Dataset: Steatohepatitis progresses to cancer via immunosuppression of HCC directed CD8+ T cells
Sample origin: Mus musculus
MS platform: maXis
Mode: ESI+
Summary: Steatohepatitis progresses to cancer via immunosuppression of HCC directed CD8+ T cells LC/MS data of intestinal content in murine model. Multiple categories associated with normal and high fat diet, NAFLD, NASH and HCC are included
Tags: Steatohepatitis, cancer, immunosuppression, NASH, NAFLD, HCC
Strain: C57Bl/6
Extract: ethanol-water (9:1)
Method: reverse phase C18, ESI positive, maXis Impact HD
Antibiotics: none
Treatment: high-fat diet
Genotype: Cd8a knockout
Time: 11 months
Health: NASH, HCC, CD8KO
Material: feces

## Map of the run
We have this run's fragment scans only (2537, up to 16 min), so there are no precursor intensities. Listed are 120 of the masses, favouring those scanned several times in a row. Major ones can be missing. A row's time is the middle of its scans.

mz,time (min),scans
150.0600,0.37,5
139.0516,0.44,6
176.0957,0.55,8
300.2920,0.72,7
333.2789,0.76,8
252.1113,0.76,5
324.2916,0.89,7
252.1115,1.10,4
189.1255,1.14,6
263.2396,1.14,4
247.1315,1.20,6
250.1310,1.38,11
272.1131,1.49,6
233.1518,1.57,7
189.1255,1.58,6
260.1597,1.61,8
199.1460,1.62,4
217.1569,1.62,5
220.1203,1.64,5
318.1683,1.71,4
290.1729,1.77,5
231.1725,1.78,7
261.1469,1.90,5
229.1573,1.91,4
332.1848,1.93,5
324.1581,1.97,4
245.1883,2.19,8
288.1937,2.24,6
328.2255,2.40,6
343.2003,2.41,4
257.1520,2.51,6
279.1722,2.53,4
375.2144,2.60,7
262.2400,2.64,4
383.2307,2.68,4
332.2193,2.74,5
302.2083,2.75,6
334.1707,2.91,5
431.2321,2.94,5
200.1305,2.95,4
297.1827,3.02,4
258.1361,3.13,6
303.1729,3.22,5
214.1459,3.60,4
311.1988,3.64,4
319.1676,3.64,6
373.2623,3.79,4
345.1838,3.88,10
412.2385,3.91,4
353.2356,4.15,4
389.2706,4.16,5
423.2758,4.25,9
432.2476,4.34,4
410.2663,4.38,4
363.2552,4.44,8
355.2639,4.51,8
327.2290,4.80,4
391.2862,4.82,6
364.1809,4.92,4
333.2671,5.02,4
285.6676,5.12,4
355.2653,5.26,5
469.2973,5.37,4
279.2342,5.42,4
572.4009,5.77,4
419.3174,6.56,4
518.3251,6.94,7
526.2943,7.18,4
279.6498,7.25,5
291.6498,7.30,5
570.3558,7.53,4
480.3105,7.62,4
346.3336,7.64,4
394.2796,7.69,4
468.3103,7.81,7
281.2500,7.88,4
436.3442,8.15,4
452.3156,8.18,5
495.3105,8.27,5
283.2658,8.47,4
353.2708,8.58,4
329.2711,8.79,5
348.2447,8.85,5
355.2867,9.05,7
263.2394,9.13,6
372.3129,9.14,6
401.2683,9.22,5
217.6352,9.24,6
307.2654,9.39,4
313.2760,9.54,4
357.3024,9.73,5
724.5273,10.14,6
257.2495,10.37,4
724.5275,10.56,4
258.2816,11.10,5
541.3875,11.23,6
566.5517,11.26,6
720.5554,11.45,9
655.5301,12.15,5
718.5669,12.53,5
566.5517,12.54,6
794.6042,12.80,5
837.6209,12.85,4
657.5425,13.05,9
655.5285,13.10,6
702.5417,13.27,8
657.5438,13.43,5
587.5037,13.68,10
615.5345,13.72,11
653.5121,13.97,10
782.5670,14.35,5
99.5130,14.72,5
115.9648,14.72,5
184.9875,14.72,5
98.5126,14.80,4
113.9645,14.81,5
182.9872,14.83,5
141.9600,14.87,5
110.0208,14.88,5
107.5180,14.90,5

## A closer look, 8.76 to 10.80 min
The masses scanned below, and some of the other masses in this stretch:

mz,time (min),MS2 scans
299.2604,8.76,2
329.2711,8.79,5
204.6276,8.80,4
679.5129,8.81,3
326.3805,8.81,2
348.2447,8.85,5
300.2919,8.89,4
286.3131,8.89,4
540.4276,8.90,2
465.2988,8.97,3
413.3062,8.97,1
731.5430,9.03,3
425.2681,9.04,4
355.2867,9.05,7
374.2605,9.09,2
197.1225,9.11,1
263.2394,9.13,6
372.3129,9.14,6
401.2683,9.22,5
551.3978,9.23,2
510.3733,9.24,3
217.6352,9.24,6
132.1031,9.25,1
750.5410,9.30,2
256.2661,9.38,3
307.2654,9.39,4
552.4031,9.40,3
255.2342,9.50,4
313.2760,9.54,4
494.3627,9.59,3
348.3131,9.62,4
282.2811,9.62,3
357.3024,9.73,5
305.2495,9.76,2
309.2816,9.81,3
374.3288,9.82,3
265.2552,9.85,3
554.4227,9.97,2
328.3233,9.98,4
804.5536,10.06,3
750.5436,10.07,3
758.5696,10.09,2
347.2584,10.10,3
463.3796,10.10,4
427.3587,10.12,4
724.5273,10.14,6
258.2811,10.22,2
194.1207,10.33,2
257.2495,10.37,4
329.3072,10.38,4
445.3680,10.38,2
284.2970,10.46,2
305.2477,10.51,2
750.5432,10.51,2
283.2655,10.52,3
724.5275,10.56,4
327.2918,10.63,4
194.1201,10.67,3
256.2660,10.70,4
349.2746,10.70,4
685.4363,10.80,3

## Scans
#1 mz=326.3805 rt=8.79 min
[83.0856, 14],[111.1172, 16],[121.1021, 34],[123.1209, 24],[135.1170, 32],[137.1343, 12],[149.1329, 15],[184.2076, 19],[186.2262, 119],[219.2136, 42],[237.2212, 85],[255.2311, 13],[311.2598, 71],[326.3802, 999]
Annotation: Composition C22H48N+; not identified further. This scan alone may not settle the call.

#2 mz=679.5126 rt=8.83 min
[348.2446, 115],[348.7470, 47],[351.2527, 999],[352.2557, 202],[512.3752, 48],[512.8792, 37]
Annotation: Likely the lipid MG 16:1 (C19H36O4, [2M+Na]+). This ion alone may not settle the call. Confidence 0.73.

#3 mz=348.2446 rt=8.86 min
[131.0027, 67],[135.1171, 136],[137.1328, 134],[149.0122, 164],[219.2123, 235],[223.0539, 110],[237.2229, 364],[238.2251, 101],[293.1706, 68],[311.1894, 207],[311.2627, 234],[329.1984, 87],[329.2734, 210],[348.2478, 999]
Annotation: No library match. No confident formula.

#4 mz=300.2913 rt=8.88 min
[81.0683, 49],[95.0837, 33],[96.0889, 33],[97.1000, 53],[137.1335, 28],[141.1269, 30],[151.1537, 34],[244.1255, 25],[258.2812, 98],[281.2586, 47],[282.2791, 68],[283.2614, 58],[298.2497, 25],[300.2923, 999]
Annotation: Composition C18H38NO2+; not identified further.

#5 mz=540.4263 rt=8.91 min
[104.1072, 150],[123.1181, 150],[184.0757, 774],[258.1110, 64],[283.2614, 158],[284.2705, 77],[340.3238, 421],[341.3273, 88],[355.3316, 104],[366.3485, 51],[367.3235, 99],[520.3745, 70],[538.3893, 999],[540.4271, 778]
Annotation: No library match. No confident formula. Small ions: 123.1181 C9H15+, 104.1072 C5H14NO+. Commonly read as 104.1072 (choline), though other structures fit.

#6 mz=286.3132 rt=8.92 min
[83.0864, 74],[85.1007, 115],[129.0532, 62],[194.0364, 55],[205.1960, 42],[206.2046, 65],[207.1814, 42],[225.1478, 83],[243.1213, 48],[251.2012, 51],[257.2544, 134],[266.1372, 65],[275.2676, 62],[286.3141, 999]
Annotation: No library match. No confident formula. Small ions: 85.1007 C6H13+, 83.0864 C6H11+.

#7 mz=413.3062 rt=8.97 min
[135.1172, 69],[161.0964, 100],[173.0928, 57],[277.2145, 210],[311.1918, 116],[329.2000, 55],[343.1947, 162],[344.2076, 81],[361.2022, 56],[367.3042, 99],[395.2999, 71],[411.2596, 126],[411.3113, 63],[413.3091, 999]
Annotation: Best ion formula, uncertain: C27H41O3+.

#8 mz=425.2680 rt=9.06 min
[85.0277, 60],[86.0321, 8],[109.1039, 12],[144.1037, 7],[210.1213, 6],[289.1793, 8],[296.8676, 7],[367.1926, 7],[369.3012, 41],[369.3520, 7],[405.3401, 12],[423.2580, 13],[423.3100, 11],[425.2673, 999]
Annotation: Best ion formula, uncertain: C20H42O7P+. This scan alone may not settle the call.

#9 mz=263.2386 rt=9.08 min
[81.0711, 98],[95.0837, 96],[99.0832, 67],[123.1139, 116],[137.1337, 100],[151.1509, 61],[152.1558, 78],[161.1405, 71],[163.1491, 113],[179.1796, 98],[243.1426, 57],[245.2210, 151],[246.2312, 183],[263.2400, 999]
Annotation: Best ion formula, uncertain: C18H31O+. Possibly formed in the source.

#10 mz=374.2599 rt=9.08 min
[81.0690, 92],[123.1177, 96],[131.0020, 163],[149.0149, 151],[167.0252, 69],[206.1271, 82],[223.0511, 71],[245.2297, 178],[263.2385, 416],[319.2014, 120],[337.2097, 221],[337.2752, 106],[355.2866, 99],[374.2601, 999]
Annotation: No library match. No confident formula. Small ions: 123.1177 C9H15+.

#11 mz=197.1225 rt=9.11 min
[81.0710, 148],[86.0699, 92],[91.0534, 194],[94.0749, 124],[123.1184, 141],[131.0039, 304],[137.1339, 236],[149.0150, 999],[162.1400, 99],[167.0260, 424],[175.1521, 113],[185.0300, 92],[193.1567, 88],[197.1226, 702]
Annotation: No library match. No confident formula.

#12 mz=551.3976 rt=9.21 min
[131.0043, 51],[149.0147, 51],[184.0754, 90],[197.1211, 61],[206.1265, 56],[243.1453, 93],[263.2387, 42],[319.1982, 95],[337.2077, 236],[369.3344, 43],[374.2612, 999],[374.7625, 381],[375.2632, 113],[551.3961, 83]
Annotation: Best ion formula, uncertain: C31H56N2O4P+. This ion alone may not settle the call. Confidence 0.72.
Assigned peaks: 263.2387 C18H31O+; 551.3961 C31H56N2O4P+ precursor

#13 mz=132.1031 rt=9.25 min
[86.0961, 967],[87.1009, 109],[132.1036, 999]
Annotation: Ion C6H14NO2+, likely [M+H]+ of C6H13NO2; structure open. This scan alone may not settle the call. Confidence 0.87.
Chance of each structure for C6H13NO2 [M+H]+: 45% Leucine, CC(C)CC(N)C(=O)O; 7% Isoleucine, CCC(C)C(N)C(=O)O; 48% none of these
Assigned peaks: 86.0961 C5H12N+ (loss of CH2O2); 132.1036 C6H14NO2+ precursor

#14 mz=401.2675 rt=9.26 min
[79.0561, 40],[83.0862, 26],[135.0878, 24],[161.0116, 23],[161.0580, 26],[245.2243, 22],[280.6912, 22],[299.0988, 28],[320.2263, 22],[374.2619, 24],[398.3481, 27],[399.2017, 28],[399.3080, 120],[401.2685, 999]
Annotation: Best ion formula, uncertain: C23H38NaO4+. This scan alone may not settle the call.

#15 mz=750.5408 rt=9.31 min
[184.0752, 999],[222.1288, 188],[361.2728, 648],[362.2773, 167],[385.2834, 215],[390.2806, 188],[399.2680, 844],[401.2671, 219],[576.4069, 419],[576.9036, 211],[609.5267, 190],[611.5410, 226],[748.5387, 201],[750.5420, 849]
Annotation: Best ion formula, uncertain: C43H77NO7P+. This scan alone may not settle the call. Confidence 0.72.
Assigned peaks: 222.1288 C16H16N+; 361.2728 C23H37O3+; 576.4069 C30H59NO7P+ (loss of C13H18); 609.5267 C41H69O3+ (loss of C2H8NO4P); 611.5410 C41H71O3+ (loss of C2H6NO4P); 750.5420 C43H77NO7P+ precursor

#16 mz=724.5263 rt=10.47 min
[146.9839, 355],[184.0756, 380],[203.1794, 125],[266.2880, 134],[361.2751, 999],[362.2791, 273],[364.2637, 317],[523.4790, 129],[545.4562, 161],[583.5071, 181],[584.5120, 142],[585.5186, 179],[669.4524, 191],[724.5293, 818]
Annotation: Best ion formula, uncertain: C41H75NO7P+. Confidence 0.82.
Assigned peaks: 146.9839 C4H4O4P+; 203.1794 C15H23+; 361.2751 C23H37O3+; 545.4562 C35H61O4+ (loss of C6H14NO3P); 583.5071 C39H67O3+ (loss of C2H8NO4P)

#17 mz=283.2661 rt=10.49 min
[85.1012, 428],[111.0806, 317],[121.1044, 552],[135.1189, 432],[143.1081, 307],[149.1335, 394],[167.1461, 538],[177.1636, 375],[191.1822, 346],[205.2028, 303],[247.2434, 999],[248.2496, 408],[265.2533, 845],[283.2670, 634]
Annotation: Ion C18H35O2+, likely [M+H]+ of C18H34O2; structure open. Confidence 0.78. Class: Fatty Acyls.
Assigned peaks: 85.1012 C6H13+ (loss of C12H22O2); 111.0806 C7H11O+ (loss of C11H24O); 143.1081 C8H15O2+ (loss of C10H20); 149.1335 C11H17+; 247.2434 C18H31+ (loss of 2 H2O); 265.2533 C18H33O+ (loss of H2O); 283.2670 C18H35O2+ precursor

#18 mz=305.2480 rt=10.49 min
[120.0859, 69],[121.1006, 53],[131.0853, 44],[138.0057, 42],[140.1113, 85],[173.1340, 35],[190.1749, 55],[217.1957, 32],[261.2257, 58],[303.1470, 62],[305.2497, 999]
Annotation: Elutes with scan 17, and the two masses fit one molecule, C18H34O2, as [M+H]+ there and [M+Na]+ here. Without that clue: Best ion formula, uncertain: C20H33O2+. This scan alone may not settle the call.

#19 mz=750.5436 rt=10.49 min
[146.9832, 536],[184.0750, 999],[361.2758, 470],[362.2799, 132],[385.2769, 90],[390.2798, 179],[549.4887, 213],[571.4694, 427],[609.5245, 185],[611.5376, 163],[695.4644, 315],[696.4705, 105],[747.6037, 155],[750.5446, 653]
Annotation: Best ion formula, uncertain: C43H77NO7P+. This scan alone may not settle the call. Confidence 0.74.
Assigned peaks: 361.2758 C23H37O3+; 385.2769 C25H37O3+; 549.4887 C35H65O4+; 750.5446 C43H77NO7P+ precursor

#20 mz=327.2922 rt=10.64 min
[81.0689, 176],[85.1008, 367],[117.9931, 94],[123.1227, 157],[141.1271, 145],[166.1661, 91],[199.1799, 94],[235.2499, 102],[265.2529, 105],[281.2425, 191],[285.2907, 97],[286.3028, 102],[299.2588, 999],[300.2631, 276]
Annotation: Best ion formula, uncertain: C20H39O3+. This scan alone may not settle the call. Confidence 0.81.
Assigned peaks: 81.0689 C6H9+; 85.1008 C6H13+; 141.1271 C9H17O+ (loss of C11H22O2); 265.2529 C18H33O+ (loss of C2H6O2); 299.2588 C18H35O3+ (loss of C2H4)

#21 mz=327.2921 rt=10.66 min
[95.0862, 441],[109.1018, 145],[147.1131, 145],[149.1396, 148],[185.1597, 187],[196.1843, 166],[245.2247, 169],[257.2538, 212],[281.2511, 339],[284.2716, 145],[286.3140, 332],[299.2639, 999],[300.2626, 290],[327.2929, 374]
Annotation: Composition C20H39O3+; not identified further. This scan alone may not settle the call. Much of the strong signal is not assigned to this ion.

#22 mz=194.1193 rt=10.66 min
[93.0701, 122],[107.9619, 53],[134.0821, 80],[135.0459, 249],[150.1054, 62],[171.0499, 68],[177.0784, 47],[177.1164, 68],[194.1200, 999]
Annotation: Ion C11H16NO2+, likely [M+H]+ of C11H15NO2; structure open. This scan alone may not settle the call. Confidence 0.84.
Assigned peaks: 93.0701 C7H9+ (loss of C4H7NO2); 135.0459 C8H7O2+ (loss of C3H9N); 194.1200 C11H16NO2+ precursor

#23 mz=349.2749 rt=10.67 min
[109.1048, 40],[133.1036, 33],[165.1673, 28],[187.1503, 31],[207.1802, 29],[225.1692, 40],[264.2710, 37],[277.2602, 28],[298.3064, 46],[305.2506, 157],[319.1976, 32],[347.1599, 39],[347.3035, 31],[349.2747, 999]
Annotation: Best ion formula, uncertain: C20H38NaO3+. This ion alone may not settle the call.

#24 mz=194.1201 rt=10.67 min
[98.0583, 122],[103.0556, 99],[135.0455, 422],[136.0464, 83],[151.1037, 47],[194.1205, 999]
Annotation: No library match. No confident formula. Precursor loses C3H9N to 135.0455, C3H9NO2 to 103.0556. Small ions: 103.0556 C8H7+.

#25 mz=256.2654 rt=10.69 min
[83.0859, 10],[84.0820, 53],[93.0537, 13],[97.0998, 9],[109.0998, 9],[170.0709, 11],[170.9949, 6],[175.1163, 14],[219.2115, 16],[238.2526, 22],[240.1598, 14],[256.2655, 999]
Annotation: Best ion formula, uncertain: C16H34NO+.

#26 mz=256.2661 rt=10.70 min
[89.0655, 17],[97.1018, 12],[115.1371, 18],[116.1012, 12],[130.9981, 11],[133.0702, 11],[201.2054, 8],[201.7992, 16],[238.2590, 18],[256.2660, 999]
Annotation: Best ion formula, uncertain: C16H34NO+. This scan alone may not settle the call.

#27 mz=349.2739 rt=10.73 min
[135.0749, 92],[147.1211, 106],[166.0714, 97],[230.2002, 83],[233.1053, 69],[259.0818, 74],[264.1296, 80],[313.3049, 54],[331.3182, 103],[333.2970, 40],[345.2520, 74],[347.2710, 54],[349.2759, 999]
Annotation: Best ion formula, uncertain: C22H37O3+. This scan alone may not settle the call.

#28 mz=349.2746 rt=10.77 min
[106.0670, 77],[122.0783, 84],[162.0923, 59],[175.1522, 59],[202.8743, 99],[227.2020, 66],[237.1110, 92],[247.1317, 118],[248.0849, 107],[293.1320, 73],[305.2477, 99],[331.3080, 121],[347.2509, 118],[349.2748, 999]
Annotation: Best ion formula, uncertain: C22H37O3+. This scan alone may not settle the call.

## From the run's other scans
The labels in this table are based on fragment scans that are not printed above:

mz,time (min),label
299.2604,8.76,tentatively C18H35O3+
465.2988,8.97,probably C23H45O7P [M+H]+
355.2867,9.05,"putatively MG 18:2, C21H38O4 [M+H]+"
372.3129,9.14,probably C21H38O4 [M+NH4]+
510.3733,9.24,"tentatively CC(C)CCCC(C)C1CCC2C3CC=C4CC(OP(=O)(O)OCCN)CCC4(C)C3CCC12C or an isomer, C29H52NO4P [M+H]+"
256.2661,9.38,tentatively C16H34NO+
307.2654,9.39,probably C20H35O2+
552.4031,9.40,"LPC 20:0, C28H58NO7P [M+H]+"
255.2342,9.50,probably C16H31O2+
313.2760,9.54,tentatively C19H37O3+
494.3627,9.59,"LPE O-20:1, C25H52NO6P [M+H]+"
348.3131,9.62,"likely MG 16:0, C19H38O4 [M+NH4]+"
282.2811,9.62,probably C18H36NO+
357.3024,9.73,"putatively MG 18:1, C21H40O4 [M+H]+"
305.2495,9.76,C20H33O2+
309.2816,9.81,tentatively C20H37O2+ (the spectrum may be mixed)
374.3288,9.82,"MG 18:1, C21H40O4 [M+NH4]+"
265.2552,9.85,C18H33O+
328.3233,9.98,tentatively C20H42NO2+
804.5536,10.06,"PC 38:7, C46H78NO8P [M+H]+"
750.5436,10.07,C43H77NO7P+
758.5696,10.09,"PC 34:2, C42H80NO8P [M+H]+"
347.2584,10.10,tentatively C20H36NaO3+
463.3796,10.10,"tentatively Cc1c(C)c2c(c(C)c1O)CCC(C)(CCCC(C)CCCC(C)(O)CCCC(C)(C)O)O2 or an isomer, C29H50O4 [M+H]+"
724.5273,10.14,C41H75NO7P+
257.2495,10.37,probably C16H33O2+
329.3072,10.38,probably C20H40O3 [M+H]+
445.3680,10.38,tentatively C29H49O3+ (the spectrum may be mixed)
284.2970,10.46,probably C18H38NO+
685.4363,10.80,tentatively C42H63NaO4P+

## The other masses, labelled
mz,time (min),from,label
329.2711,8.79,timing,probably [M+H]+ of the molecule that gives 679.5129 (likely MG 16:1)
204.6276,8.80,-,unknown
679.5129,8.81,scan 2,"likely MG 16:1, C19H36O4 [2M+Na]+"
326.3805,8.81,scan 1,probably C22H48N+
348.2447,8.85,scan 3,unknown
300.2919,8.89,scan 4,probably C18H38NO2+
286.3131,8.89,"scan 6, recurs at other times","unknown (perhaps background, or a peak's tail)"
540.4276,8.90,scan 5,unknown
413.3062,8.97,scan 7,tentatively C27H41O3+
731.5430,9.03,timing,probably [2M+Na]+ of the molecule that gives 355.2867 (putatively MG 18:2)
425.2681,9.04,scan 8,tentatively C20H42O7P+
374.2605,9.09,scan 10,unknown
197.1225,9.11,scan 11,unknown
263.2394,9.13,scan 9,tentatively C18H31O+
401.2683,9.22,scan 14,tentatively C23H38NaO4+
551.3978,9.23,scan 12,tentatively C31H56N2O4P+
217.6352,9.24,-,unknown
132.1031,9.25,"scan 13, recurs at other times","probably C6H13NO2 [M+H]+ (perhaps background, or a peak's tail)"
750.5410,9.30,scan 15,tentatively C43H77NO7P+
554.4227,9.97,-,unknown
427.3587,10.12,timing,probably [M+H-2H2O]+ of the molecule that gives 463.3796 (C29H50O4)
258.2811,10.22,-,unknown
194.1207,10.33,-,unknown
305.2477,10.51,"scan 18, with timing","tentatively C20H33O2+, though it may just be [M+Na]+ of the molecule that gives 283.2655 (C18H34O2)"
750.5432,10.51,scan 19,tentatively C43H77NO7P+
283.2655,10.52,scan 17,probably C18H34O2 [M+H]+
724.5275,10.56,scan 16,tentatively C41H75NO7P+
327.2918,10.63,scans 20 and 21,tentatively C20H39O3+
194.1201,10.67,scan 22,probably C11H15NO2 [M+H]+
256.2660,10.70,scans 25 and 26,tentatively C16H34NO+
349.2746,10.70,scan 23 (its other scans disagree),tentatively C20H38NaO3+

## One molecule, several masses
- At 8.81 min, 2 masses probably come from one molecule, likely MG 16:1 (C19H36O4): 679.5129 [2M+Na]+ and 329.2711 [M+H]+.
- At 9.05 min, 2 masses probably come from one molecule, putatively MG 18:2 (C21H38O4): 355.2867 [M+H]+ and 731.5430 [2M+Na]+.
- At 10.10 min, 2 masses probably come from one molecule, tentatively Cc1c(C)c2c(c(C)c1O)CCC(C)(CCCC(C)CCCC(C)(O)CCCC(C)(C)O)O2 or an isomer (C29H50O4): 463.3796 [M+H]+ and 427.3587 [M+H-2H2O]+.